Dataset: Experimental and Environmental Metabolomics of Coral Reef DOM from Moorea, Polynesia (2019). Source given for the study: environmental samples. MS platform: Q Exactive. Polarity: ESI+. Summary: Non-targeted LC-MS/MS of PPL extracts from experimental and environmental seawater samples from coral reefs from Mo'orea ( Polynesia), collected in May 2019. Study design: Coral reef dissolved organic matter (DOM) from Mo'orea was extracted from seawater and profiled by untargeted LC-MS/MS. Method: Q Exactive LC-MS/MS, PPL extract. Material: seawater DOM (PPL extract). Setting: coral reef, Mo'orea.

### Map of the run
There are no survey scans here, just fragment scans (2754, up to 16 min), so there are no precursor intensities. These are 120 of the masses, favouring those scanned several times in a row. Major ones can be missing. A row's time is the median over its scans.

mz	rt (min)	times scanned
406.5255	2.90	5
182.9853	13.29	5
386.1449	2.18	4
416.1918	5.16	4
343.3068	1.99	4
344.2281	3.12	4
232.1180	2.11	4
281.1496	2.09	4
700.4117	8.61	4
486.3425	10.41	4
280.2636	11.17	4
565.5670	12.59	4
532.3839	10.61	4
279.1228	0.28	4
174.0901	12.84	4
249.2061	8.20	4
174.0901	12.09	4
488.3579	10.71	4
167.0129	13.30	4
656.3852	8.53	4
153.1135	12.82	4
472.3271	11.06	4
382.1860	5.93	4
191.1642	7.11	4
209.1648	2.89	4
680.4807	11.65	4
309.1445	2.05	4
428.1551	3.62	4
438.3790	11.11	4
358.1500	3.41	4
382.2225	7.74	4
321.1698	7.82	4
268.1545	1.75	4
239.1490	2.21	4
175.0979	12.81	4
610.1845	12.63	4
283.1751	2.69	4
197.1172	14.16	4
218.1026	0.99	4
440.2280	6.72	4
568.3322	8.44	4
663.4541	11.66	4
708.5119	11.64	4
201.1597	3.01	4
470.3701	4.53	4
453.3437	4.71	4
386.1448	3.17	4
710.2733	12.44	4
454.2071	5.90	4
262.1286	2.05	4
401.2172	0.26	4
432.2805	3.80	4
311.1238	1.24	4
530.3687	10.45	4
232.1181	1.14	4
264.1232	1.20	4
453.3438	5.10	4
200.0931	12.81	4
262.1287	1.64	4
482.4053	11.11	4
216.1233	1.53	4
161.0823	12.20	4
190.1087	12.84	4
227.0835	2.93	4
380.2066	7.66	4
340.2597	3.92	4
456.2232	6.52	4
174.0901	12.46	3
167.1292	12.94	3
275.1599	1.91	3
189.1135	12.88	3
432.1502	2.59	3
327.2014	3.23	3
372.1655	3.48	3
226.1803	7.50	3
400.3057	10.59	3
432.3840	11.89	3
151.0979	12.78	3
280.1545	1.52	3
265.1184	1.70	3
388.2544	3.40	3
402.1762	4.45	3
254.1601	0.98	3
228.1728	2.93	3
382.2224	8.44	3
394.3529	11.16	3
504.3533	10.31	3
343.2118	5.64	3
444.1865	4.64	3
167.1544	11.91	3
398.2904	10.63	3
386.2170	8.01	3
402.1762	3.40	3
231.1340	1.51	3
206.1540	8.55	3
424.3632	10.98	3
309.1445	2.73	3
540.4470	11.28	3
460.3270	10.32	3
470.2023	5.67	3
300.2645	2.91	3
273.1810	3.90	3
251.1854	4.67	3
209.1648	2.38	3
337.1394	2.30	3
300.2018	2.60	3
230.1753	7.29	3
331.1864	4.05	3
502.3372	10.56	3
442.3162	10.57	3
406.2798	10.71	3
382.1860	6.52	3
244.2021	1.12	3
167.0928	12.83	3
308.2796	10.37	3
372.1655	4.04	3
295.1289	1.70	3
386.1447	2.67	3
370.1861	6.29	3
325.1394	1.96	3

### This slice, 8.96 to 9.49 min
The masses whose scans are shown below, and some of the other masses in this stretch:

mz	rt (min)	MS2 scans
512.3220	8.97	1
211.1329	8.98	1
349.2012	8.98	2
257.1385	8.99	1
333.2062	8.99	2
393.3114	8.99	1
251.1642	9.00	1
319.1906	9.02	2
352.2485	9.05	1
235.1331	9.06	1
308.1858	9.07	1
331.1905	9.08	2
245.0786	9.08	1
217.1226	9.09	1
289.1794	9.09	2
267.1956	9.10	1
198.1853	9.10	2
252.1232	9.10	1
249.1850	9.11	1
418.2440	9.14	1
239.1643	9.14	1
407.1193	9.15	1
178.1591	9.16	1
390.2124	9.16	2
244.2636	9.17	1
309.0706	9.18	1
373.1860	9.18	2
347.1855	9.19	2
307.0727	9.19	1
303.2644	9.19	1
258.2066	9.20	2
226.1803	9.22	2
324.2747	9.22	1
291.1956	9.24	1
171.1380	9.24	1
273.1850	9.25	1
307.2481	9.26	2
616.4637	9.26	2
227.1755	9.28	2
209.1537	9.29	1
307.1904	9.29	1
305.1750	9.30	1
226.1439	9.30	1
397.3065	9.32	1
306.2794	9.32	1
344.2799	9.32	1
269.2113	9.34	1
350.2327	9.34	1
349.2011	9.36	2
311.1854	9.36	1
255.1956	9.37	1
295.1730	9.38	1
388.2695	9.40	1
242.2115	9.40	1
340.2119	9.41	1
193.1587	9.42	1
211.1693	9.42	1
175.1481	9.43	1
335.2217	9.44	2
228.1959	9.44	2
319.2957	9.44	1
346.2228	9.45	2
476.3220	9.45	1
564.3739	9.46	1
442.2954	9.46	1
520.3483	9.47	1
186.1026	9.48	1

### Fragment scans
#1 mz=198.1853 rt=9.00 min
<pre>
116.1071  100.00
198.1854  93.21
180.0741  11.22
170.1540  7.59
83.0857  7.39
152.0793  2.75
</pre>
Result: Tentatively N-cyclohexylhexanamide, CCCCCC(=O)NC1CCCCC1 (C12H23NO, [M+H]+). Estimated probability 0.58.
Annotated peaks:
m/z 83.0857 C6H11+ loss of C6H13NO
m/z 116.1071 C6H14NO+ loss of C6H10
m/z 170.1540 C10H20NO+ loss of C2H4
m/z 198.1854 precursor
Structure candidates for C12H23NO [M+H]+, most likely first:
N-cyclohexylhexanamide, CCCCCC(=O)NC1CCCCC1 58%
not listed 42%

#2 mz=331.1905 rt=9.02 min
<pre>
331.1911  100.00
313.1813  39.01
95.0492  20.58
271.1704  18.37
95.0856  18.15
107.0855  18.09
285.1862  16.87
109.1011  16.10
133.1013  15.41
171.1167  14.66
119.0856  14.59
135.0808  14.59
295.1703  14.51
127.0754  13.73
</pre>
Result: Ion formula C20H27O4+; adduct and structure open. Estimated probability 1.00.
Annotated peaks:
m/z 95.0492 C6H7O+
m/z 95.0856 C7H11+
m/z 107.0855 C8H11+
m/z 109.1011 C8H13+
m/z 119.0856 C9H11+
m/z 127.0754 C7H11O2+
m/z 133.1013 C10H13+ loss of C10H14O4
m/z 135.0808 C9H11O+ loss of C11H16O3
m/z 171.1167 C13H15+ loss of C7H12O4
m/z 271.1704 C18H23O2+ loss of C2H4O2
m/z 295.1703 C20H23O2+ loss of 2 H2O
m/z 331.1911 precursor

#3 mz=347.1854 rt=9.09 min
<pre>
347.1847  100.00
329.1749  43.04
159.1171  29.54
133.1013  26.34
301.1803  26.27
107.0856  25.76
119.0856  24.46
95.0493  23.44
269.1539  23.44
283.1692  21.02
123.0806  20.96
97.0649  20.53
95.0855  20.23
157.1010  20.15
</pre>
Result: Ion formula C20H27O5+; adduct and structure open. Estimated probability 1.00.
Annotated peaks:
m/z 95.0493 C6H7O+
m/z 95.0855 C7H11+
m/z 97.0649 C6H9O+
m/z 107.0856 C8H11+
m/z 119.0856 C9H11+
m/z 123.0806 C8H11O+
m/z 133.1013 C10H13+
m/z 157.1010 C12H13+ loss of C8H14O5
m/z 159.1171 C12H15+ loss of C8H12O5
m/z 269.1539 C18H21O2+ loss of C2H6O3
m/z 283.1692 C19H23O2+ loss of CH2O2 + H2O
m/z 301.1803 C19H25O3+ loss of CH2O2
m/z 329.1749 C20H25O4+ loss of H2O
m/z 347.1847 precursor

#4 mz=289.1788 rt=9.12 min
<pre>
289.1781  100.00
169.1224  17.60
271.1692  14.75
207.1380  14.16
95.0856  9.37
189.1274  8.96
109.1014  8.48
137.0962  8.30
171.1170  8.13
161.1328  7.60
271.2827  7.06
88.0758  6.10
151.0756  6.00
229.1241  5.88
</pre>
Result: Precursor loses H2O to 271.1692. Low-mass fragments fit 171.1170 C13H15+, 169.1224 C10H17O2+, 161.1328 C12H17+, 151.0756 C9H11O2+, 137.0962 C9H13O+, 109.1014 C8H13+, 95.0856 C7H11+, 88.0758 C4H10NO+.

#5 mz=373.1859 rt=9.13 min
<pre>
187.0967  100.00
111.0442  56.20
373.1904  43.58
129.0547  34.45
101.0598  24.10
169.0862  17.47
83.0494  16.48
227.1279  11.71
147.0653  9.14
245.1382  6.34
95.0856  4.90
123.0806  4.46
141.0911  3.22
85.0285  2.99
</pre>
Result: Ion formula C18H29O8+; adduct and structure open. Estimated probability 0.96.
Annotated peaks:
m/z 83.0494 C5H7O+
m/z 95.0856 C7H11+
m/z 101.0598 C5H9O2+
m/z 111.0442 C6H7O2+
m/z 123.0806 C8H11O+
m/z 129.0547 C6H9O3+
m/z 147.0653 C6H11O4+
m/z 169.0862 C9H13O3+
m/z 187.0967 C9H15O4+ loss of C9H14O4
m/z 227.1279 C12H19O4+ loss of C6H10O4
m/z 245.1382 C12H21O5+ loss of C6H8O3
m/z 373.1904 precursor

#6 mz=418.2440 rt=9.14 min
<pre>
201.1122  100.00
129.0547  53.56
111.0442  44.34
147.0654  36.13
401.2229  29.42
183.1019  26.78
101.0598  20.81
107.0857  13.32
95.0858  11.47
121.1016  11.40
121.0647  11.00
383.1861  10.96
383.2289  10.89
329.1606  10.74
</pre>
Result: Ion formula C20H36NO8+; adduct and structure open. Estimated probability 1.00.
Annotated peaks:
m/z 95.0858 C7H11+
m/z 101.0598 C5H9O2+
m/z 107.0857 C8H11+
m/z 111.0442 C6H7O2+
m/z 121.0647 C8H9O+
m/z 121.1016 C9H13+
m/z 129.0547 C6H9O3+
m/z 147.0654 C6H11O4+
m/z 183.1019 C10H15O3+
m/z 201.1122 C10H17O4+
m/z 329.1606 C16H25O7+ loss of C4H11NO

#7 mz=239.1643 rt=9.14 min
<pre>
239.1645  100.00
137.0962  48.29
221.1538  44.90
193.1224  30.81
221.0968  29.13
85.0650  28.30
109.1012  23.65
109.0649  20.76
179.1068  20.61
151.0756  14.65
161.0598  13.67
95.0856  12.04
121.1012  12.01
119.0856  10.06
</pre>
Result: Ion formula C14H23O3+; adduct and structure open. Estimated probability 1.00.
Annotated peaks:
m/z 85.0650 C5H9O+ loss of C9H14O2
m/z 95.0856 C7H11+ loss of C7H12O3
m/z 109.0649 C7H9O+ loss of C7H14O2
m/z 109.1012 C8H13+ loss of C6H10O3
m/z 119.0856 C9H11+ loss of C5H12O3
m/z 121.1012 C9H13+ loss of C5H10O3
m/z 137.0962 C9H13O+ loss of C5H10O2
m/z 151.0756 C9H11O2+ loss of C5H12O
m/z 179.1068 C11H15O2+ loss of C3H8O
m/z 193.1224 C12H17O2+ loss of C2H6O
m/z 221.1538 C14H21O2+ loss of H2O
m/z 239.1645 precursor

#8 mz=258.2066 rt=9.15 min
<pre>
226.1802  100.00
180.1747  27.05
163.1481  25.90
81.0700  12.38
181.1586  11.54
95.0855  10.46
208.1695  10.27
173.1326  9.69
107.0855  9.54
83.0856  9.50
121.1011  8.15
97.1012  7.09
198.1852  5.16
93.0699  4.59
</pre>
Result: Ion formula C14H28NO3+; adduct and structure open. Estimated probability 1.00. Class: Fatty Acyls.
Annotated peaks:
m/z 81.0700 C6H9+ loss of C8H19NO3
m/z 83.0856 C6H11+ loss of C8H17NO3
m/z 93.0699 C7H9+
m/z 95.0855 C7H11+ loss of C7H17NO3
m/z 97.1012 C7H13+ loss of C7H15NO3
m/z 107.0855 C8H11+
m/z 121.1011 C9H13+
m/z 163.1481 C12H19+
m/z 173.1326 C13H17+
m/z 180.1747 C12H22N+ loss of C2H6O3
m/z 181.1586 C12H21O+ loss of C2H7NO2
m/z 198.1852 C12H24NO+ loss of C2H4O2
m/z 208.1695 C13H22NO+
m/z 226.1802 C13H24NO2+ loss of CH4O

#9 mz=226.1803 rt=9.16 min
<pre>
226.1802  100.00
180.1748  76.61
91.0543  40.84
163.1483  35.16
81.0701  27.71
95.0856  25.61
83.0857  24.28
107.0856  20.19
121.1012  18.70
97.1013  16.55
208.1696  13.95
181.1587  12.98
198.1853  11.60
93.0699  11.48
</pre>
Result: Level 3: related to the [M+H-H2O]+ ion of Brassylic acid, O=C(O)CCCCCCCCCCCC(=O)O, with +HN -O (-0.9840 Da). Ion formula C13H24NO2+. Most simply O replaced by NH (such as acid to amide), position undetermined. The formula is firmer than the structure.
Annotated peaks:
m/z 81.0701 C6H9+ loss of C7H15NO2
m/z 83.0857 C6H11+ loss of C7H13NO2
m/z 91.0543 C7H7+
m/z 93.0699 C7H9+ loss of C6H15NO2
m/z 95.0856 C7H11+ loss of C6H13NO2
m/z 97.1013 C7H13+ loss of C6H11NO2
m/z 107.0856 C8H11+ loss of C5H13NO2
m/z 121.1012 C9H13+ loss of C4H11NO2
m/z 163.1483 C12H19+ loss of CH5NO2
m/z 180.1748 C12H22N+ loss of CH2O2
m/z 181.1587 C12H21O+ loss of CH3NO
m/z 208.1696 C13H22NO+ loss of H2O
m/z 226.1802 precursor

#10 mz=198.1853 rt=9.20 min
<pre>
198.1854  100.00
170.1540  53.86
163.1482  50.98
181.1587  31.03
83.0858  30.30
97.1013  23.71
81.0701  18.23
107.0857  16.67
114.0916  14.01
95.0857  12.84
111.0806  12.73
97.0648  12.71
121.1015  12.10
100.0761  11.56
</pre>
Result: Ion formula C12H24NO+; adduct and structure open. Estimated probability 1.00.
Annotated peaks:
m/z 81.0701 C6H9+ loss of C6H15NO
m/z 83.0858 C6H11+ loss of C6H13NO
m/z 95.0857 C7H11+ loss of C5H13NO
m/z 97.0648 C6H9O+ loss of C6H15N
m/z 97.1013 C7H13+ loss of C5H11NO
m/z 100.0761 C5H10NO+ loss of C7H14
m/z 107.0857 C8H11+
m/z 111.0806 C7H11O+ loss of C5H13N
m/z 114.0916 C6H12NO+ loss of C6H12
m/z 121.1015 C9H13+
m/z 163.1482 C12H19+ loss of H2O + NH3
m/z 170.1540 C10H20NO+ loss of C2H4
m/z 181.1587 C12H21O+ loss of NH3
m/z 198.1854 precursor

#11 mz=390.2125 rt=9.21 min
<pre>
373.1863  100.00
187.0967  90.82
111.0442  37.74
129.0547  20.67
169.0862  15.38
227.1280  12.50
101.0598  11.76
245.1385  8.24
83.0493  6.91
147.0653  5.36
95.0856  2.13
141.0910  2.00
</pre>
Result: Ion formula C18H32NO8+; adduct and structure open. Estimated probability 1.00. Class: Carboxylic acids and derivatives.
Annotated peaks:
m/z 83.0493 C5H7O+
m/z 101.0598 C5H9O2+
m/z 111.0442 C6H7O2+
m/z 129.0547 C6H9O3+
m/z 147.0653 C6H11O4+
m/z 169.0862 C9H13O3+
m/z 187.0967 C9H15O4+
m/z 227.1280 C12H19O4+ loss of C6H13NO4
m/z 245.1385 C12H21O5+ loss of C6H11NO3
m/z 373.1863 C18H29O8+ loss of NH3

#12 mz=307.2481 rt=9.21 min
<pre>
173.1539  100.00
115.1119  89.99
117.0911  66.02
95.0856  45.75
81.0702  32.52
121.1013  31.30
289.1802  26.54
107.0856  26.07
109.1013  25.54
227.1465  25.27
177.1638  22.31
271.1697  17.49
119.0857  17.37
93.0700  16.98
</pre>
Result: Ion C16H35O5+, likely [M+H]+ of C16H34O5; structure open. Estimated probability 0.93. Class: Organooxygen compounds.
Annotated peaks:
m/z 81.0702 C6H9+
m/z 93.0700 C7H9+
m/z 95.0856 C7H11+
m/z 107.0856 C8H11+
m/z 109.1013 C8H13+
m/z 115.1119 C7H15O+ loss of C9H20O4
m/z 117.0911 C6H13O2+ loss of C10H22O3
m/z 119.0857 C9H11+
m/z 121.1013 C9H13+
m/z 173.1539 C10H21O2+ loss of C6H14O3
m/z 177.1638 C13H21+

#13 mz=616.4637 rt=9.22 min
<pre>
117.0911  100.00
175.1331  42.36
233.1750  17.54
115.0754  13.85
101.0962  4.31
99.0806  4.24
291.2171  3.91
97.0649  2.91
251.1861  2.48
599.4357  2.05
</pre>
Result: [M+NH4]+ of C30H62O11: PPG (10), CC(O)COC(C)COC(C)COC(C)COC(C)COC(C)COC(C)COC(C)COC(C)COC(C)CO, or an isomer much like it. Estimated probability 0.95. Class: Organooxygen compounds.
Annotated peaks:
m/z 99.0806 C6H11O+
m/z 101.0962 C6H13O+
m/z 115.0754 C6H11O2+
m/z 117.0911 C6H13O2+
m/z 175.1331 C9H19O3+
m/z 233.1750 C12H25O4+
Structure candidates for C30H62O11 [M+NH4]+, most likely first:
PPG (10), CC(O)COC(C)COC(C)COC(C)COC(C)COC(C)COC(C)COC(C)COC(C)COC(C)CO 48%
CC(O)COC(C)COC(C)COC(C)COC(C)COCC(C)OCC(C)OCC(C)OCC(C)OCC(C)O 10%
not listed 42%

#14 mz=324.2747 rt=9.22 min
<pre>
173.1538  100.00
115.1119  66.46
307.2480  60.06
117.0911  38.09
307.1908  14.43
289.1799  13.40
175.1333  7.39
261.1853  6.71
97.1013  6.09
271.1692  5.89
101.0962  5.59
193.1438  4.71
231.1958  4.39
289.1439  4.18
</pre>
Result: Appears at about the same time as scan 12, and the two masses fit one molecule, C16H34O5, as [M+H]+ there and [M+NH4]+ here. The ion is then C16H38NO5+.
Annotated peaks:
m/z 97.1013 C7H13+
m/z 101.0962 C6H13O+
m/z 115.1119 C7H15O+
m/z 117.0911 C6H13O2+
m/z 173.1538 C10H21O2+
m/z 175.1333 C9H19O3+
m/z 193.1438 C9H21O4+ loss of C7H17NO
m/z 231.1958 C13H27O3+
m/z 307.2480 C16H35O5+ loss of NH3
Structure candidates for C16H34O5 [M+NH4]+, most likely first:
CCCCOCC(C)OCC(C)OCC(C)OCC(C)O 45%
3-[3-[3-(3-butoxypropoxy)propoxy]propoxy]propan-1-ol, CCCCOCCCOCCCOCCCOCCCO 16%
2-[2-[2-(2-butoxypropoxy)propoxy]propoxy]propan-1-ol, CCCCOC(C)COC(C)COC(C)COC(C)CO 4%
not listed 35%

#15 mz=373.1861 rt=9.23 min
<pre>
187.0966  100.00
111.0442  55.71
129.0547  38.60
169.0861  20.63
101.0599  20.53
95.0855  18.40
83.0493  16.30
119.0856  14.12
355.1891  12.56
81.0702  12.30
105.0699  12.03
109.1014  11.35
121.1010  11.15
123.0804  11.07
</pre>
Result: The ion at 187.0966 would be the monomer if this is a proton-bound dimer. Candidate ion formulas, none certain: C18H29O8+ 0.89. If C18H29O8+: assigned product ions: 187.0966 C9H15O4+, 169.0861 C9H13O3+, 129.0547 C6H9O3+, 123.0804 C8H11O+, 121.1010 C9H13+, 119.0856 C9H11+, 111.0442 C6H7O2+, 109.1014 C8H13+, 105.0699 C8H9+, 101.0599 C5H9O2+, 95.0855 C7H11+, 83.0493 C5H7O+, 81.0702 C6H9+.

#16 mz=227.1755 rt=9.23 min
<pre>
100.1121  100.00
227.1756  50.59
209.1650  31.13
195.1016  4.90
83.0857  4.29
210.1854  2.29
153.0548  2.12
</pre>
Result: Ion formula C12H23N2O2+; adduct and structure open. Estimated probability 1.00.
Annotated peaks:
m/z 83.0857 C6H11+ loss of C6H12N2O2
m/z 100.1121 C6H14N+ loss of C6H9NO2
m/z 209.1650 C12H21N2O+ loss of H2O
m/z 227.1756 precursor

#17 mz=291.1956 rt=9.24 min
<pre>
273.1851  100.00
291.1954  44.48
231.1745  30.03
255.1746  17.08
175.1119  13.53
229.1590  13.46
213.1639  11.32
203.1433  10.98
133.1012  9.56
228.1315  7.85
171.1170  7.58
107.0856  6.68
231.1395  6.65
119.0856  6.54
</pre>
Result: Ion formula C18H27O3+; adduct and structure open. Estimated probability 1.00.
Annotated peaks:
m/z 107.0856 C8H11+ loss of C10H16O3
m/z 119.0856 C9H11+ loss of C9H16O3
m/z 133.1012 C10H13+ loss of C8H14O3
m/z 171.1170 C13H15+ loss of C5H12O3
m/z 175.1119 C12H15O+ loss of C6H12O2
m/z 203.1433 C14H19O+ loss of C4H8O2
m/z 213.1639 C16H21+ loss of C2H6O3
m/z 229.1590 C16H21O+ loss of C2H6O2
m/z 231.1745 C16H23O+ loss of C2H4O2
m/z 255.1746 C18H23O+ loss of 2 H2O
m/z 273.1851 C18H25O2+ loss of H2O
m/z 291.1954 precursor

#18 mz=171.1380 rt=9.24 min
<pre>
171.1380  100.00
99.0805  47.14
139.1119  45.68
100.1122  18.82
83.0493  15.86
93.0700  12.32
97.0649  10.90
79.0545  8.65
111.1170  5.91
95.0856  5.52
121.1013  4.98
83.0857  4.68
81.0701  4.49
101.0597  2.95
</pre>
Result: Ion C10H19O2+, likely [M+H]+ of C10H18O2; structure open. Estimated probability 0.96.
Annotated peaks:
m/z 79.0545 C6H7+
m/z 81.0701 C6H9+ loss of C4H10O2
m/z 83.0493 C5H7O+ loss of C5H12O
m/z 83.0857 C6H11+ loss of C4H8O2
m/z 93.0700 C7H9+
m/z 95.0856 C7H11+ loss of C3H8O2
m/z 97.0649 C6H9O+ loss of C4H10O
m/z 99.0805 C6H11O+ loss of C4H8O
m/z 101.0597 C5H9O2+ loss of C5H10
m/z 111.1170 C8H15+ loss of C2H4O2
m/z 121.1013 C9H13+
m/z 139.1119 C9H15O+ loss of CH4O
m/z 171.1380 precursor

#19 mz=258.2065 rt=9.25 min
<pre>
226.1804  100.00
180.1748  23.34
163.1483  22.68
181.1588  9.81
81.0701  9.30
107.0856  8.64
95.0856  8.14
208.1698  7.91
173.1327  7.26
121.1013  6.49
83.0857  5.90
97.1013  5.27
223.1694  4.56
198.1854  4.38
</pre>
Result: Ion formula C14H28NO3+; adduct and structure open. Estimated probability 1.00. Class: Fatty Acyls.
Annotated peaks:
m/z 81.0701 C6H9+ loss of C8H19NO3
m/z 83.0857 C6H11+ loss of C8H17NO3
m/z 95.0856 C7H11+ loss of C7H17NO3
m/z 97.1013 C7H13+ loss of C7H15NO3
m/z 107.0856 C8H11+
m/z 121.1013 C9H13+
m/z 163.1483 C12H19+
m/z 173.1327 C13H17+
m/z 180.1748 C12H22N+ loss of C2H6O3
m/z 181.1588 C12H21O+ loss of C2H7NO2
m/z 198.1854 C12H24NO+ loss of C2H4O2
m/z 208.1698 C13H22NO+
m/z 223.1694 C14H23O2+ loss of H2O + NH3
m/z 226.1804 C13H24NO2+ loss of CH4O

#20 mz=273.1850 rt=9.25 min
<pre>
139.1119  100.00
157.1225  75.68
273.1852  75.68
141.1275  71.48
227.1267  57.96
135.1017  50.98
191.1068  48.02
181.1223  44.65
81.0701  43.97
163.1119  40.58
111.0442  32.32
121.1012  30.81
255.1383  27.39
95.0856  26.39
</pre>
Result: Ion formula C18H25O2+; adduct and structure open. Estimated probability 1.00.
Annotated peaks:
m/z 81.0701 C6H9+ loss of C12H16O2
m/z 95.0856 C7H11+ loss of C11H14O2
m/z 111.0442 C6H7O2+ loss of C12H18
m/z 121.1012 C9H13+ loss of C9H12O2
m/z 139.1119 C9H15O+ loss of C9H10O
m/z 141.1275 C9H17O+ loss of C9H8O
m/z 157.1225 C9H17O2+ loss of C9H8
m/z 163.1119 C11H15O+ loss of C7H10O
m/z 181.1223 C11H17O2+ loss of C7H8
m/z 191.1068 C12H15O2+ loss of C6H10
m/z 273.1852 precursor

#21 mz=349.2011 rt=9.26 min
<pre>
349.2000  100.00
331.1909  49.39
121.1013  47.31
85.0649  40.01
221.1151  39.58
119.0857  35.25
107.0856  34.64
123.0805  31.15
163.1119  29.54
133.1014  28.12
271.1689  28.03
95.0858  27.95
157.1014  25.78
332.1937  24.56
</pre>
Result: Ion formula C20H29O5+; adduct and structure open. Estimated probability 1.00.
Annotated peaks:
m/z 85.0649 C5H9O+
m/z 95.0858 C7H11+
m/z 107.0856 C8H11+
m/z 119.0857 C9H11+
m/z 121.1013 C9H13+
m/z 123.0805 C8H11O+
m/z 133.1014 C10H13+
m/z 157.1014 C12H13+ loss of C8H16O5
m/z 163.1119 C11H15O+ loss of C9H14O4
m/z 271.1689 C18H23O2+ loss of C2H6O3
m/z 331.1909 C20H27O4+ loss of H2O
m/z 349.2000 precursor

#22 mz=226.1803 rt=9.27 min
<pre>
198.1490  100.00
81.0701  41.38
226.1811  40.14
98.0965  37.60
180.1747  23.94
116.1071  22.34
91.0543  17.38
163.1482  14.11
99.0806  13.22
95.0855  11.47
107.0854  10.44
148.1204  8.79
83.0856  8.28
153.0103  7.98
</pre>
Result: Ion formula C13H24NO2+; adduct and structure open. Estimated probability 0.97.
Annotated peaks:
m/z 81.0701 C6H9+ loss of C7H15NO2
m/z 83.0856 C6H11+ loss of C7H13NO2
m/z 91.0543 C7H7+
m/z 95.0855 C7H11+ loss of C6H13NO2
m/z 98.0965 C6H12N+ loss of C7H12O2
m/z 99.0806 C6H11O+ loss of C7H13NO
m/z 107.0854 C8H11+ loss of C5H13NO2
m/z 116.1071 C6H14NO+ loss of C7H10O
m/z 163.1482 C12H19+ loss of CH5NO2
m/z 180.1747 C12H22N+ loss of CH2O2
m/z 198.1490 C11H20NO2+ loss of C2H4
m/z 226.1811 precursor

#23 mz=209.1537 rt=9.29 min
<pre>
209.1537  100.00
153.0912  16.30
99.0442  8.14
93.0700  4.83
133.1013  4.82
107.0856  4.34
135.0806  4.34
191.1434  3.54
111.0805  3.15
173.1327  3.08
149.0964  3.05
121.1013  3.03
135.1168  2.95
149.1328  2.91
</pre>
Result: Ion formula C13H21O2+; adduct and structure open. Estimated probability 1.00.
Annotated peaks:
m/z 93.0700 C7H9+ loss of C6H12O2
m/z 99.0442 C5H7O2+ loss of C8H14
m/z 107.0856 C8H11+ loss of C5H10O2
m/z 111.0805 C7H11O+ loss of C6H10O
m/z 121.1013 C9H13+ loss of C4H8O2
m/z 133.1013 C10H13+ loss of C3H8O2
m/z 135.0806 C9H11O+ loss of C4H10O
m/z 135.1168 C10H15+ loss of C3H6O2
m/z 149.0964 C10H13O+ loss of C3H8O
m/z 149.1328 C11H17+ loss of C2H4O2
m/z 153.0912 C9H13O2+ loss of C4H8
m/z 173.1327 C13H17+ loss of 2 H2O
m/z 191.1434 C13H19O+ loss of H2O
m/z 209.1537 precursor

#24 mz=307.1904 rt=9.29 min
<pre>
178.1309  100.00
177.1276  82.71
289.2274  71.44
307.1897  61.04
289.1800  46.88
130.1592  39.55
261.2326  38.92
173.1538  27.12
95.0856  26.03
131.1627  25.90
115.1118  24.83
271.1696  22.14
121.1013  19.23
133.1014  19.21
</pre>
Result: Ion formula C18H27O4+; adduct and structure open. Estimated probability 1.00.
Annotated peaks:
m/z 95.0856 C7H11+
m/z 115.1118 C7H15O+ loss of C11H12O3
m/z 121.1013 C9H13+ loss of C9H14O4
m/z 133.1014 C10H13+ loss of C8H14O4
m/z 173.1538 C10H21O2+ loss of C8H6O2
m/z 177.1276 C12H17O+ loss of C6H10O3
m/z 271.1696 C18H23O2+ loss of 2 H2O
m/z 289.1800 C18H25O3+ loss of H2O
m/z 307.1897 precursor

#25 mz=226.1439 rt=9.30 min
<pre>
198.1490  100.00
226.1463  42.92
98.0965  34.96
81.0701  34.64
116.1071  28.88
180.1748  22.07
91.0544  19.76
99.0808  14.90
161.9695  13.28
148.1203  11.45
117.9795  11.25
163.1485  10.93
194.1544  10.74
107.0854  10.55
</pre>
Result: Ion formula C12H20NO3+; adduct and structure open. Estimated probability 1.00.
Annotated peaks:
m/z 81.0701 C6H9+ loss of C6H11NO3
m/z 91.0544 C7H7+ loss of C5H13NO3
m/z 98.0965 C6H12N+ loss of C6H8O3
m/z 99.0808 C6H11O+ loss of C6H9NO2
m/z 107.0854 C8H11+ loss of C4H9NO3
m/z 116.1071 C6H14NO+ loss of C6H6O2
m/z 198.1490 C11H20NO2+ loss of CO
m/z 226.1463 precursor

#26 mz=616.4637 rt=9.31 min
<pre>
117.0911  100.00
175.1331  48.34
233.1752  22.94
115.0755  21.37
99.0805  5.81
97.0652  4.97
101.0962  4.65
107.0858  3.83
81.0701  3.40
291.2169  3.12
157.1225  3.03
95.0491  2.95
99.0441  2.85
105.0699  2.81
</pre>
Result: [M+NH4]+ of C30H62O11: PPG (10), CC(O)COC(C)COC(C)COC(C)COC(C)COC(C)COC(C)COC(C)COC(C)COC(C)CO, or an isomer much like it. Estimated probability 0.93. Class: Organooxygen compounds.
Annotated peaks:
m/z 97.0652 C6H9O+
m/z 99.0805 C6H11O+
m/z 101.0962 C6H13O+
m/z 115.0755 C6H11O2+
m/z 117.0911 C6H13O2+
m/z 175.1331 C9H19O3+
m/z 233.1752 C12H25O4+
Structure candidates for C30H62O11 [M+NH4]+, most likely first:
PPG (10), CC(O)COC(C)COC(C)COC(C)COC(C)COC(C)COC(C)COC(C)COC(C)COC(C)CO 47%
CC(O)COC(C)COC(C)COC(C)COC(C)COCC(C)OCC(C)OCC(C)OCC(C)OCC(C)O 10%
not listed 43%

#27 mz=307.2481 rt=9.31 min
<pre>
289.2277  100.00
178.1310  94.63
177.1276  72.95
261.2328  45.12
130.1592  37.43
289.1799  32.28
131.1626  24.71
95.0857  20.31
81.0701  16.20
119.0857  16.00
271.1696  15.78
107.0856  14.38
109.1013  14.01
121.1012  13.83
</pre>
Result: Tentative composition C16H35O5+. A better scan would help confirm this. Much of the strong signal is not assigned to this ion.

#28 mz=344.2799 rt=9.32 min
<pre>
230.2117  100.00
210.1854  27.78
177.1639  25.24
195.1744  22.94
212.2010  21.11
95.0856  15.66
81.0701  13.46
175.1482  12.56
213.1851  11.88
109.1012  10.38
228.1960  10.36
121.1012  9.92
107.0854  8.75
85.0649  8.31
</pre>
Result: Ion formula C19H38NO4+; adduct and structure open. Estimated probability 0.96.
Annotated peaks:
m/z 81.0701 C6H9+
m/z 85.0649 C5H9O+
m/z 95.0856 C7H11+
m/z 107.0854 C8H11+
m/z 109.1012 C8H13+
m/z 121.1012 C9H13+
m/z 175.1482 C13H19+
m/z 177.1639 C13H21+
m/z 195.1744 C13H23O+ loss of C6H15NO3
m/z 210.1854 C13H24NO+ loss of C6H14O3
m/z 212.2010 C13H26NO+ loss of C6H12O3
m/z 213.1851 C13H25O2+ loss of C6H13NO2
m/z 228.1960 C13H26NO2+ loss of C6H12O2
m/z 230.2117 C13H28NO2+ loss of C6H10O2

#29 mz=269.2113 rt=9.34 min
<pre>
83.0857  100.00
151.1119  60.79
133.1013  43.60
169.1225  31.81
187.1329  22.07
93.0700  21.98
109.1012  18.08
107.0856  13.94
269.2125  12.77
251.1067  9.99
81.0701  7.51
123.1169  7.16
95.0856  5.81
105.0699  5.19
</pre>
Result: Ion formula C16H29O3+; adduct and structure open. Estimated probability 0.99.
Annotated peaks:
m/z 81.0701 C6H9+ loss of C10H20O3
m/z 83.0857 C6H11+ loss of C10H18O3
m/z 93.0700 C7H9+ loss of C9H20O3
m/z 95.0856 C7H11+ loss of C9H18O3
m/z 105.0699 C8H9+
m/z 107.0856 C8H11+ loss of C8H18O3
m/z 109.1012 C8H13+ loss of C8H16O3
m/z 123.1169 C9H15+ loss of C7H14O3
m/z 133.1013 C10H13+
m/z 151.1119 C10H15O+ loss of C6H14O2
m/z 169.1225 C10H17O2+ loss of C6H12O
m/z 187.1329 C10H19O3+ loss of C6H10
m/z 269.2125 precursor

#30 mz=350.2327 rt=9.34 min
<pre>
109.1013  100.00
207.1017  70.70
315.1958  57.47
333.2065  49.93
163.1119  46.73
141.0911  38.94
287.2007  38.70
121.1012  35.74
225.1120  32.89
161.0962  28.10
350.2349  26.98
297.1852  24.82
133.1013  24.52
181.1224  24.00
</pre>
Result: Ion C20H32NO4+, likely [M+NH4]+ of C20H28O4; structure open. Estimated probability 0.99.
Annotated peaks:
m/z 109.1013 C8H13+
m/z 121.1012 C9H13+
m/z 133.1013 C10H13+
m/z 141.0911 C8H13O2+
m/z 161.0962 C11H13O+ loss of C9H19NO3
m/z 163.1119 C11H15O+ loss of C9H17NO3
m/z 181.1224 C11H17O2+ loss of C9H15NO2
m/z 207.1017 C12H15O3+ loss of C8H17NO
m/z 225.1120 C12H17O4+ loss of C8H15N
m/z 287.2007 C19H27O2+ loss of CH5NO2
m/z 297.1852 C20H25O2+ loss of 2 H2O + NH3
m/z 315.1958 C20H27O3+ loss of H2O + NH3
m/z 333.2065 C20H29O4+ loss of NH3
m/z 350.2349 precursor

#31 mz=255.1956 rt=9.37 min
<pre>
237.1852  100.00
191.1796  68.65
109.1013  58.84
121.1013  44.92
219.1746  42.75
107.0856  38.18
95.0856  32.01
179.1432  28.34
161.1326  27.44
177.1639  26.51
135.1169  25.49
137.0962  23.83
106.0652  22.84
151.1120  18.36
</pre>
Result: Ion formula C15H27O3+; adduct and structure open. Estimated probability 1.00.
Annotated peaks:
m/z 95.0856 C7H11+ loss of C8H16O3
m/z 107.0856 C8H11+ loss of C7H16O3
m/z 109.1013 C8H13+ loss of C7H14O3
m/z 121.1013 C9H13+ loss of C6H14O3
m/z 135.1169 C10H15+ loss of C5H12O3
m/z 137.0962 C9H13O+ loss of C6H14O2
m/z 151.1120 C10H15O+ loss of C5H12O2
m/z 161.1326 C12H17+
m/z 177.1639 C13H21+ loss of C2H6O3
m/z 179.1432 C12H19O+ loss of C3H8O2
m/z 191.1796 C14H23+ loss of CH2O2 + H2O
m/z 219.1746 C15H23O+ loss of 2 H2O
m/z 237.1852 C15H25O2+ loss of H2O

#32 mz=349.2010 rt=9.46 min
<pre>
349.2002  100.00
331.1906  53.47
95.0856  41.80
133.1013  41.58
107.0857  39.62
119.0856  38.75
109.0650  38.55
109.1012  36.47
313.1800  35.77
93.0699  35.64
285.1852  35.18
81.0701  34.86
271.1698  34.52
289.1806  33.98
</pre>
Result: Ion formula C20H29O5+; adduct and structure open. Estimated probability 1.00.
Annotated peaks:
m/z 81.0701 C6H9+
m/z 93.0699 C7H9+
m/z 95.0856 C7H11+
m/z 107.0857 C8H11+
m/z 109.0650 C7H9O+
m/z 109.1012 C8H13+
m/z 119.0856 C9H11+
m/z 133.1013 C10H13+
m/z 271.1698 C18H23O2+ loss of C2H6O3
m/z 285.1852 C19H25O2+ loss of CH2O2 + H2O
m/z 289.1806 C18H25O3+ loss of C2H4O2
m/z 313.1800 C20H25O3+ loss of 2 H2O
m/z 331.1906 C20H27O4+ loss of H2O
m/z 349.2002 precursor

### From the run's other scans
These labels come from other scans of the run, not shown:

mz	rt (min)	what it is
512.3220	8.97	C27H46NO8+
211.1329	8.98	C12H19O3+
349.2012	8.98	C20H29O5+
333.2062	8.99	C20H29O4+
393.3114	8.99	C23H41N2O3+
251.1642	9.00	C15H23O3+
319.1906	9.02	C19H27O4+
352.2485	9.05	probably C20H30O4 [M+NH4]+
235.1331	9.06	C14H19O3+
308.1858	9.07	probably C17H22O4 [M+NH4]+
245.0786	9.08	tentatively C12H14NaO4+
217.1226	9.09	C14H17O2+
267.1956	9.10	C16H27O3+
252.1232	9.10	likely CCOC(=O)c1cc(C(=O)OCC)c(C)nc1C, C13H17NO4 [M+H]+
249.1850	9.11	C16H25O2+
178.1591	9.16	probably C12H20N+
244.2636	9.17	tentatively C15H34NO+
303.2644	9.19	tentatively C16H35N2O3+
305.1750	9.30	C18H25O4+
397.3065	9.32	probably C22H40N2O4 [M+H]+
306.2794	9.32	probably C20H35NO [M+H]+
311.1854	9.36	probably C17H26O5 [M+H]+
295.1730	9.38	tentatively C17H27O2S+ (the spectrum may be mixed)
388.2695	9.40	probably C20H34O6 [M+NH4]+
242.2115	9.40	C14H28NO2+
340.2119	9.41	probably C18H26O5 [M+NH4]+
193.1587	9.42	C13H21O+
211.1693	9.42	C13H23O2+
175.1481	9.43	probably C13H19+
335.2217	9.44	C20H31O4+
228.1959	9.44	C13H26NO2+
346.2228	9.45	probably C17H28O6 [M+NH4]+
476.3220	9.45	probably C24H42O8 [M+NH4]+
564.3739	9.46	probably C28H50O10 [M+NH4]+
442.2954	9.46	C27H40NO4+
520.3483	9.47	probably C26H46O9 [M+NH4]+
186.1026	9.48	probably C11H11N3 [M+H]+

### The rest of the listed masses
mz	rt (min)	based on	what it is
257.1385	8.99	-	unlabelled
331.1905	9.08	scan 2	C20H27O4+
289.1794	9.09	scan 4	unlabelled
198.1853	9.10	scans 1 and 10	tentatively N-cyclohexylhexanamide, C12H23NO [M+H]+
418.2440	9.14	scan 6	C20H36NO8+
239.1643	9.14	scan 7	C14H23O3+
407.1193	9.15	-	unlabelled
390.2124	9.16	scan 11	C18H32NO8+
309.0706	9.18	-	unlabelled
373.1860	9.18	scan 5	C18H29O8+
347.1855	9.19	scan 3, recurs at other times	C20H27O5+ (perhaps background, or a peak's tail)
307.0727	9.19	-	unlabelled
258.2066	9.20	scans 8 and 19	C14H28NO3+
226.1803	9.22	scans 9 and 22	C13H24NO2+
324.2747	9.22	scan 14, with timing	probably [M+NH4]+ of the molecule that gives 307.2481 (C16H34O5)
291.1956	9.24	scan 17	C18H27O3+
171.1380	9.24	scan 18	probably C10H18O2 [M+H]+
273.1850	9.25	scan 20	C18H25O2+
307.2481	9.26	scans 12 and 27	probably C16H34O5 [M+H]+
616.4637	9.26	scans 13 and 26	PPG (10) or an isomer, C30H62O11 [M+NH4]+, usually a lab contaminant
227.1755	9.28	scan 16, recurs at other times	C12H23N2O2+ (perhaps background, or a peak's tail)
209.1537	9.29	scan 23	C13H21O2+
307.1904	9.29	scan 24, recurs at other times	C18H27O4+ (perhaps background, or a peak's tail)
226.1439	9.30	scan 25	C12H20NO3+
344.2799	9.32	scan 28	C19H38NO4+
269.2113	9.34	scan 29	C16H29O3+
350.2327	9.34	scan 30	probably C20H28O4 [M+NH4]+
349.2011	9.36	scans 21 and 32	C20H29O5+
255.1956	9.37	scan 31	C15H27O3+
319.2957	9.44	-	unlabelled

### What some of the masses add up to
- At 9.26 min, 2 masses probably come from one molecule, C16H34O5: 307.2481 [M+H]+ and 324.2747 [M+NH4]+.